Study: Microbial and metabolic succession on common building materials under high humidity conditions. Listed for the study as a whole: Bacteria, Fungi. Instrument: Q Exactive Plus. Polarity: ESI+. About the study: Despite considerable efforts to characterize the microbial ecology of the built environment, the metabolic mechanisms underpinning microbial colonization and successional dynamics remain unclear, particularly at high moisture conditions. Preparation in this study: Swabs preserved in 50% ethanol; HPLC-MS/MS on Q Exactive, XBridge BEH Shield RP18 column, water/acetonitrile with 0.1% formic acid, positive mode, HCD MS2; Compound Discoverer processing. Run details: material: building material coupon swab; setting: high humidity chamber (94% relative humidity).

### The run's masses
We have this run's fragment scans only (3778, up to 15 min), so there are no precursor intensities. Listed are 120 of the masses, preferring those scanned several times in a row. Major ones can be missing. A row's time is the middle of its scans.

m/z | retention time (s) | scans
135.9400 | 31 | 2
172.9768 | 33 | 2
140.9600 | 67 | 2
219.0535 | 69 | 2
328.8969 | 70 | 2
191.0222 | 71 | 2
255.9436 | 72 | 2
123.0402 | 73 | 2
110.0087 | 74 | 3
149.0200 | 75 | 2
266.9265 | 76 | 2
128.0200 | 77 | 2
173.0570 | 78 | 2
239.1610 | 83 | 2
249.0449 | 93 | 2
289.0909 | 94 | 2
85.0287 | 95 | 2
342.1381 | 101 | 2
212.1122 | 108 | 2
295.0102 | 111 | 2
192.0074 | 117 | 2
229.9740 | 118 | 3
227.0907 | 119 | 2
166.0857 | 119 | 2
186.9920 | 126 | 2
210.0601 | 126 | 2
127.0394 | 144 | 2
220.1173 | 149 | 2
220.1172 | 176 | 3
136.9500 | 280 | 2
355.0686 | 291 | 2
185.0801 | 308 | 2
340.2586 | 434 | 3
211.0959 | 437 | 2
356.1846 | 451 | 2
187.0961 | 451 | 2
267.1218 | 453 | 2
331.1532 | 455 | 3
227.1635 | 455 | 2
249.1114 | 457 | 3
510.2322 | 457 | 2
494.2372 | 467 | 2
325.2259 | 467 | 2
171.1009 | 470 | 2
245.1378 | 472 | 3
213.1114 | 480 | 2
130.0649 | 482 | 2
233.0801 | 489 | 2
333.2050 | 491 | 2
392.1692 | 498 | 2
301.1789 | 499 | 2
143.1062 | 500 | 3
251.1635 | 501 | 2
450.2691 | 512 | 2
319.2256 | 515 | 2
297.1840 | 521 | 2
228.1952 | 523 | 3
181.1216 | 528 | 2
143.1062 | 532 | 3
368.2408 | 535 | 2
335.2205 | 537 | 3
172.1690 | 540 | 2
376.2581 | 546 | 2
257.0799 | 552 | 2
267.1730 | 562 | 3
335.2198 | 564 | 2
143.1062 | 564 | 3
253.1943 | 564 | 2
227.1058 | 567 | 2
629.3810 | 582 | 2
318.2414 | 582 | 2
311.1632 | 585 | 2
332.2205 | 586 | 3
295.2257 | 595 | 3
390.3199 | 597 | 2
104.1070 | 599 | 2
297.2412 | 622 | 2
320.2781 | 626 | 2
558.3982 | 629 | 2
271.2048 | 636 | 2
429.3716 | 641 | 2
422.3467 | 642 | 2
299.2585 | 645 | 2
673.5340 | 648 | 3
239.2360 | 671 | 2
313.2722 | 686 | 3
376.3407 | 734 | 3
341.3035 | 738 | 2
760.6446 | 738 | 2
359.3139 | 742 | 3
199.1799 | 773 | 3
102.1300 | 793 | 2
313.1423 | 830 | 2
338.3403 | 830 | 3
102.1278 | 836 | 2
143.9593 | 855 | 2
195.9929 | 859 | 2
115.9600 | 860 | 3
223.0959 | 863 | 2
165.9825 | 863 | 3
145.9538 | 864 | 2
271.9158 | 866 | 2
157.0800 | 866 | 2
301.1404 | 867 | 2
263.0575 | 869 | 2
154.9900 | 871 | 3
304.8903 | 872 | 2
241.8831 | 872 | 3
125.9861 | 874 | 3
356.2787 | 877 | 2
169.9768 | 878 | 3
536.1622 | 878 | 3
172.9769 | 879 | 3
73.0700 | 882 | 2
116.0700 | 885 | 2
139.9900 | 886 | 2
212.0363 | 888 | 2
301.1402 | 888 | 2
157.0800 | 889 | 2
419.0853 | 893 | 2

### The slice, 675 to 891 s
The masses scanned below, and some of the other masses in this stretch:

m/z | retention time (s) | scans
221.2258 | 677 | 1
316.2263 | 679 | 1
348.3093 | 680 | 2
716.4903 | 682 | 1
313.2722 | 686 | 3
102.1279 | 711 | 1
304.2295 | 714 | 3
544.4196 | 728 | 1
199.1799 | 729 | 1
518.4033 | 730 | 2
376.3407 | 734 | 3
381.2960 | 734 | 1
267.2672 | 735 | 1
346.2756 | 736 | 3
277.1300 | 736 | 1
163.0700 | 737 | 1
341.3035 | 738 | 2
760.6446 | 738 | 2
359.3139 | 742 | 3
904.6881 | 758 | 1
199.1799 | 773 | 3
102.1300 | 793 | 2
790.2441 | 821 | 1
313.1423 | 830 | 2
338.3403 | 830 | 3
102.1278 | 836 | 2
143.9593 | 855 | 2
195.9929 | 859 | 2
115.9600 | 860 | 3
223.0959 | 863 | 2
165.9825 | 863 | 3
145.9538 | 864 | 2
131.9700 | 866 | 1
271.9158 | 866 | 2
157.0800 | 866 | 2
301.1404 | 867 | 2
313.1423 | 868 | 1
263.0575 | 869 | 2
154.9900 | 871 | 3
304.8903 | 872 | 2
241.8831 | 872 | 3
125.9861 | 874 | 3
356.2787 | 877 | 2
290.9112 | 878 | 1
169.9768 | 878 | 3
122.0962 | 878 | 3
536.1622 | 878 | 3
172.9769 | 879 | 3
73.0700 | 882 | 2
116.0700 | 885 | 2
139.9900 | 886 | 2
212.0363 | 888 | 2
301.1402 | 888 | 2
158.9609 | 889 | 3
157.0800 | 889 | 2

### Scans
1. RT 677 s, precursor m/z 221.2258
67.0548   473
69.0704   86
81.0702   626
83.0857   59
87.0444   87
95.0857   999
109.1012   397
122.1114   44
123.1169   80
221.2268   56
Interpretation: Composition C16H29+; not identified further. (p = 1.00)

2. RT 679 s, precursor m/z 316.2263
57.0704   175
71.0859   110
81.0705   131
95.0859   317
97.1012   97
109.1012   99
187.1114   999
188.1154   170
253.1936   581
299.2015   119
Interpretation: Ion C20H30NO2+, likely [M+NH4]+ of C20H26O2; structure open. (p = 0.96). Likely class: Prenol lipids.
Chance of each structure for C20H26O2 [M+NH4]+:
- 0.13 CC(C)c1ccc2c(c1)CC1OC(=O)C3(C)CCCC2(C)C13
- 0.07 CC(C)c1ccc2c(c1)CC(=O)C1C(C)(C=O)CCCC21C
- 0.80 none of these

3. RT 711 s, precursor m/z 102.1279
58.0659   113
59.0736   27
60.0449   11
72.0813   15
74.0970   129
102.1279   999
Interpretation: Ion C6H16N+, likely [M+H]+ of C6H15N; structure open. (p = 0.90). Likely class: Organonitrogen compounds.
Chance of each structure for C6H15N [M+H]+:
- 0.58 Triethylamine, CCN(CC)CC
- 0.42 none of these

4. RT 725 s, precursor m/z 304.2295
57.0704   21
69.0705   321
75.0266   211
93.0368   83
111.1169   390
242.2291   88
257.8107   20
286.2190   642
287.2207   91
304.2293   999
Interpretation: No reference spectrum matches. Tentative formulas, best first: C16H34NO2S+ 0.63. If right, neutral C16H33NO2S, [M+H]+. Mass differences fit H2O to 286.2190. Small ions: 111.1169 C8H15+, 69.0705 C5H9+.

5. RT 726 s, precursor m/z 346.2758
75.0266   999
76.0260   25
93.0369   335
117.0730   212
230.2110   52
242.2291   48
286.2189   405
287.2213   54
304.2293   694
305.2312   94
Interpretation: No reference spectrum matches. Tentative formulas, best first: C19H40NO2S+ 0.20. Mass differences fit C3H6 to 304.2293.

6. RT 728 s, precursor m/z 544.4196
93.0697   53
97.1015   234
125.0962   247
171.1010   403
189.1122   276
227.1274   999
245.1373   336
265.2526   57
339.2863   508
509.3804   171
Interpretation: Ion formula probably C30H58NO7+.

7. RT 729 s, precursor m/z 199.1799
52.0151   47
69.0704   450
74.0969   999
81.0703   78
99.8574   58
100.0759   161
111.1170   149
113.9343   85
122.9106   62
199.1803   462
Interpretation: Ion formula probably C11H23N2O+. (p = 0.81).
Chance of each structure for C11H22N2O [M+H]+:
- 0.14 N-(2,2,6,6-tetramethylpiperidin-4-yl)acetamide, CC(=O)NC1CC(C)(C)NC(C)(C)C1
- 0.05 3-cyclohexyl-1,1-diethylurea, CCN(CC)C(=O)NC1CCCCC1
- 0.81 none of these

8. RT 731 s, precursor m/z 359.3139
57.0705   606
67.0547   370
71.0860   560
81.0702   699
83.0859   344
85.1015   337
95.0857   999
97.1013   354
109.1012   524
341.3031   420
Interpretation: C21H42O4, seen as [M+H]+: MG 18:0. The spectrum gives chain length, not branching or attachment site.

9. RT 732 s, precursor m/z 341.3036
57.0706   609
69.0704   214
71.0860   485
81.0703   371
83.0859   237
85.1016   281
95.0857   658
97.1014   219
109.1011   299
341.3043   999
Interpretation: Comes out with scan 8, and the two masses fit one molecule, C21H42O4, as [M+H]+ there and [M+H-H2O]+ here. So this ion is probably C21H41O3+.

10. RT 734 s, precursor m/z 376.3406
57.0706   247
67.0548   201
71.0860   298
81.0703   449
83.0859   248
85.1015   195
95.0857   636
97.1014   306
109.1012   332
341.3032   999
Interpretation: C21H42O4, seen as [M+NH4]+: MG 18:0. The spectrum gives chain length, not branching or attachment site.

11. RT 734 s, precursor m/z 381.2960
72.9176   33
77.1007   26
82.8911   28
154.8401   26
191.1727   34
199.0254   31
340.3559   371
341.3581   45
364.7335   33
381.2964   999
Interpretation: Comes out with scan 10, and together they fit one molecule, C21H42O4, as [M+NH4]+ there and [M+Na]+ here. So this ion is probably C21H42NaO4+.

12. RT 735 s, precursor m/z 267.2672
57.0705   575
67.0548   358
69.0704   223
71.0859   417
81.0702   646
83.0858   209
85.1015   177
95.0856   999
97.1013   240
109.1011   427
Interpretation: A weak lead: FOH 18:2, C18H34O, [M+H]+. (p = 0.53)

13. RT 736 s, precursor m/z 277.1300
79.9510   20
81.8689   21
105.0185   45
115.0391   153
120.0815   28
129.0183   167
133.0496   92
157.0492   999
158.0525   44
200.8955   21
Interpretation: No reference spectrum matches. No confident formula. Small ions: 129.0183 C5H5O4+, 115.0391 C5H7O3+.

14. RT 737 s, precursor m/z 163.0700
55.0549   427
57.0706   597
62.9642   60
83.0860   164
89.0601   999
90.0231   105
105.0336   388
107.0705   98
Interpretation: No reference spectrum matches. Tentative formulas, best first: C5H11N2O4+ 0.29. Small ions: 107.0705 C4H11O3+, 89.0601 C4H9O2+. Often a marker: 89.0601 (polyethylene glycol unit); isomers are possible.

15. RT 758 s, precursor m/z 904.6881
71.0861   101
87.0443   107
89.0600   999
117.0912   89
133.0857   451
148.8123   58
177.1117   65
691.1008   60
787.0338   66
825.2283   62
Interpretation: Ion C46H98NO15+, likely [M+NH4]+ of C46H94O15; structure open. (p = 0.89). Likely class: Organooxygen compounds.
Chance of each structure for C46H94O15 [M+NH4]+:
- 0.49 CCCCCCCCCCCCCCCCCCOCCOCCOCCOCCOCCOCCOCCOCCOCCOCCOCCOCCOCCOCCO
- 0.51 none of these

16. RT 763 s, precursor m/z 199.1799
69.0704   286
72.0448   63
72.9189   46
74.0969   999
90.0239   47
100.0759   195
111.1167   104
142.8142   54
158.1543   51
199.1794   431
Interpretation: Ion formula probably C11H23N2O+. (p = 0.81).
Chance of each structure for C11H22N2O [M+H]+:
- 0.14 N-(2,2,6,6-tetramethylpiperidin-4-yl)acetamide, CC(=O)NC1CC(C)(C)NC(C)(C)C1
- 0.05 3-cyclohexyl-1,1-diethylurea, CCN(CC)C(=O)NC1CCCCC1
- 0.81 none of these

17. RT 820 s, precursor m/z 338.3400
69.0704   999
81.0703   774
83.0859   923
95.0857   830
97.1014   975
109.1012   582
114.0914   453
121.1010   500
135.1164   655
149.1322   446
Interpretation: Composition C22H44NO+; not identified further. (p = 1.00) Likely class: Fatty Acyls. May be an in-source fragment.

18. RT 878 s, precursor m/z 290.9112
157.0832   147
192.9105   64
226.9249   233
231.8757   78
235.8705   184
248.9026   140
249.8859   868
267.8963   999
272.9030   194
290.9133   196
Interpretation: Likely inorganic or metal-containing ion. (p = 0.80)

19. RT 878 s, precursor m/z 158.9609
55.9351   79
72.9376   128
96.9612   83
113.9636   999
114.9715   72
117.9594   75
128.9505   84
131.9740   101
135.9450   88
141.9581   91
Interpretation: Likely inorganic or metal-containing ion. (p = 0.80)

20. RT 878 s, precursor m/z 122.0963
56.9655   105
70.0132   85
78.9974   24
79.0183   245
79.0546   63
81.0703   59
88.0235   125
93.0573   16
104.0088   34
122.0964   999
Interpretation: Composition C8H12N+; not identified further. This scan alone may not settle the call.

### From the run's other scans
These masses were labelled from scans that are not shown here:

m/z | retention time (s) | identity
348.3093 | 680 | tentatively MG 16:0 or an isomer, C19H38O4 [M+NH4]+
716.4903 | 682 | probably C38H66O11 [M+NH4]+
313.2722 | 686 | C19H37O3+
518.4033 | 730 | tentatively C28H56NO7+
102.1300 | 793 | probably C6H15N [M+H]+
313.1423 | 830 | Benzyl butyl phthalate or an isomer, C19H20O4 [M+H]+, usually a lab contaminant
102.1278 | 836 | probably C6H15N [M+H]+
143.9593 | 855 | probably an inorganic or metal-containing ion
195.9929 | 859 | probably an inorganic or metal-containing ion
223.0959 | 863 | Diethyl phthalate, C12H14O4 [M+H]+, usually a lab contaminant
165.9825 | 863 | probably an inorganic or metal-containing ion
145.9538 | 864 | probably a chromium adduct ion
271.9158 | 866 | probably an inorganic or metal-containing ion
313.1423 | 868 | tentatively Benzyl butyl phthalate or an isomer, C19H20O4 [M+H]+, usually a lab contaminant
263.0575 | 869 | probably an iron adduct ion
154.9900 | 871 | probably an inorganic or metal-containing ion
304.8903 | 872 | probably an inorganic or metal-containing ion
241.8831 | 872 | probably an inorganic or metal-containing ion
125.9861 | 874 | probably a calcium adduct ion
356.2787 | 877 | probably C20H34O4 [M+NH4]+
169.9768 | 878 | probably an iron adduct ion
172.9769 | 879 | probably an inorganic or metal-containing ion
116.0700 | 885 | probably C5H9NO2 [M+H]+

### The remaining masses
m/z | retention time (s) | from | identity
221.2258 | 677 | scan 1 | C16H29+
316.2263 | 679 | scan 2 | probably C20H26O2 [M+NH4]+
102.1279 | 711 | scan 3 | probably C6H15N [M+H]+
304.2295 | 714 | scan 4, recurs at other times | unassigned (perhaps background, or a peak's tail)
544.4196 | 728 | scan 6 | tentatively C30H58NO7+
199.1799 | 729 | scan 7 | tentatively C11H23N2O+
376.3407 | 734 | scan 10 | putatively MG 18:0, C21H42O4 [M+NH4]+
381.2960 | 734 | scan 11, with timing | probably [M+Na]+ of the molecule that gives 376.3407 (putatively MG 18:0)
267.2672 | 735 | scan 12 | tentatively FOH 18:2, C18H34O [M+H]+
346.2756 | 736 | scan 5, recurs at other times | unassigned (perhaps background, or a peak's tail)
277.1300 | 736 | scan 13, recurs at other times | unassigned (perhaps background, or a peak's tail)
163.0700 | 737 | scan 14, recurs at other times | unassigned (perhaps background, or a peak's tail)
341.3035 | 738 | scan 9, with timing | probably [M+H-H2O]+ of the molecule that gives 359.3139 (putatively MG 18:0)
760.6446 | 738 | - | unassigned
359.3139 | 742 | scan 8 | putatively MG 18:0, C21H42O4 [M+H]+
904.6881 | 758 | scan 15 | probably C46H94O15 [M+NH4]+
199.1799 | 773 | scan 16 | tentatively C11H23N2O+
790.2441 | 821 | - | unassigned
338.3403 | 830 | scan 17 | C22H44NO+
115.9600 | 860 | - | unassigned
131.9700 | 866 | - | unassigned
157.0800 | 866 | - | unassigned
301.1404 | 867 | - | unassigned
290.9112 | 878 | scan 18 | probably an inorganic or metal-containing ion
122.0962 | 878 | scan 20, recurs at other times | probably C8H12N+ (perhaps background, or a peak's tail)
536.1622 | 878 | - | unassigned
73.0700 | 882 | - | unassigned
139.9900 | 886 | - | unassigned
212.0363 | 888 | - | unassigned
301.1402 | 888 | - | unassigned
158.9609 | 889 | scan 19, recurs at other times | probably an inorganic or metal-containing ion (perhaps background, or a peak's tail)
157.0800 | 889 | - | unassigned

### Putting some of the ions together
- At 734 s, 2 masses probably come from one molecule, putatively MG 18:0 (C21H42O4): 376.3407 [M+NH4]+ and 381.2960 [M+Na]+.
- At 742 s, 2 masses probably come from one molecule, putatively MG 18:0 (C21H42O4): 359.3139 [M+H]+ and 341.3035 [M+H-H2O]+.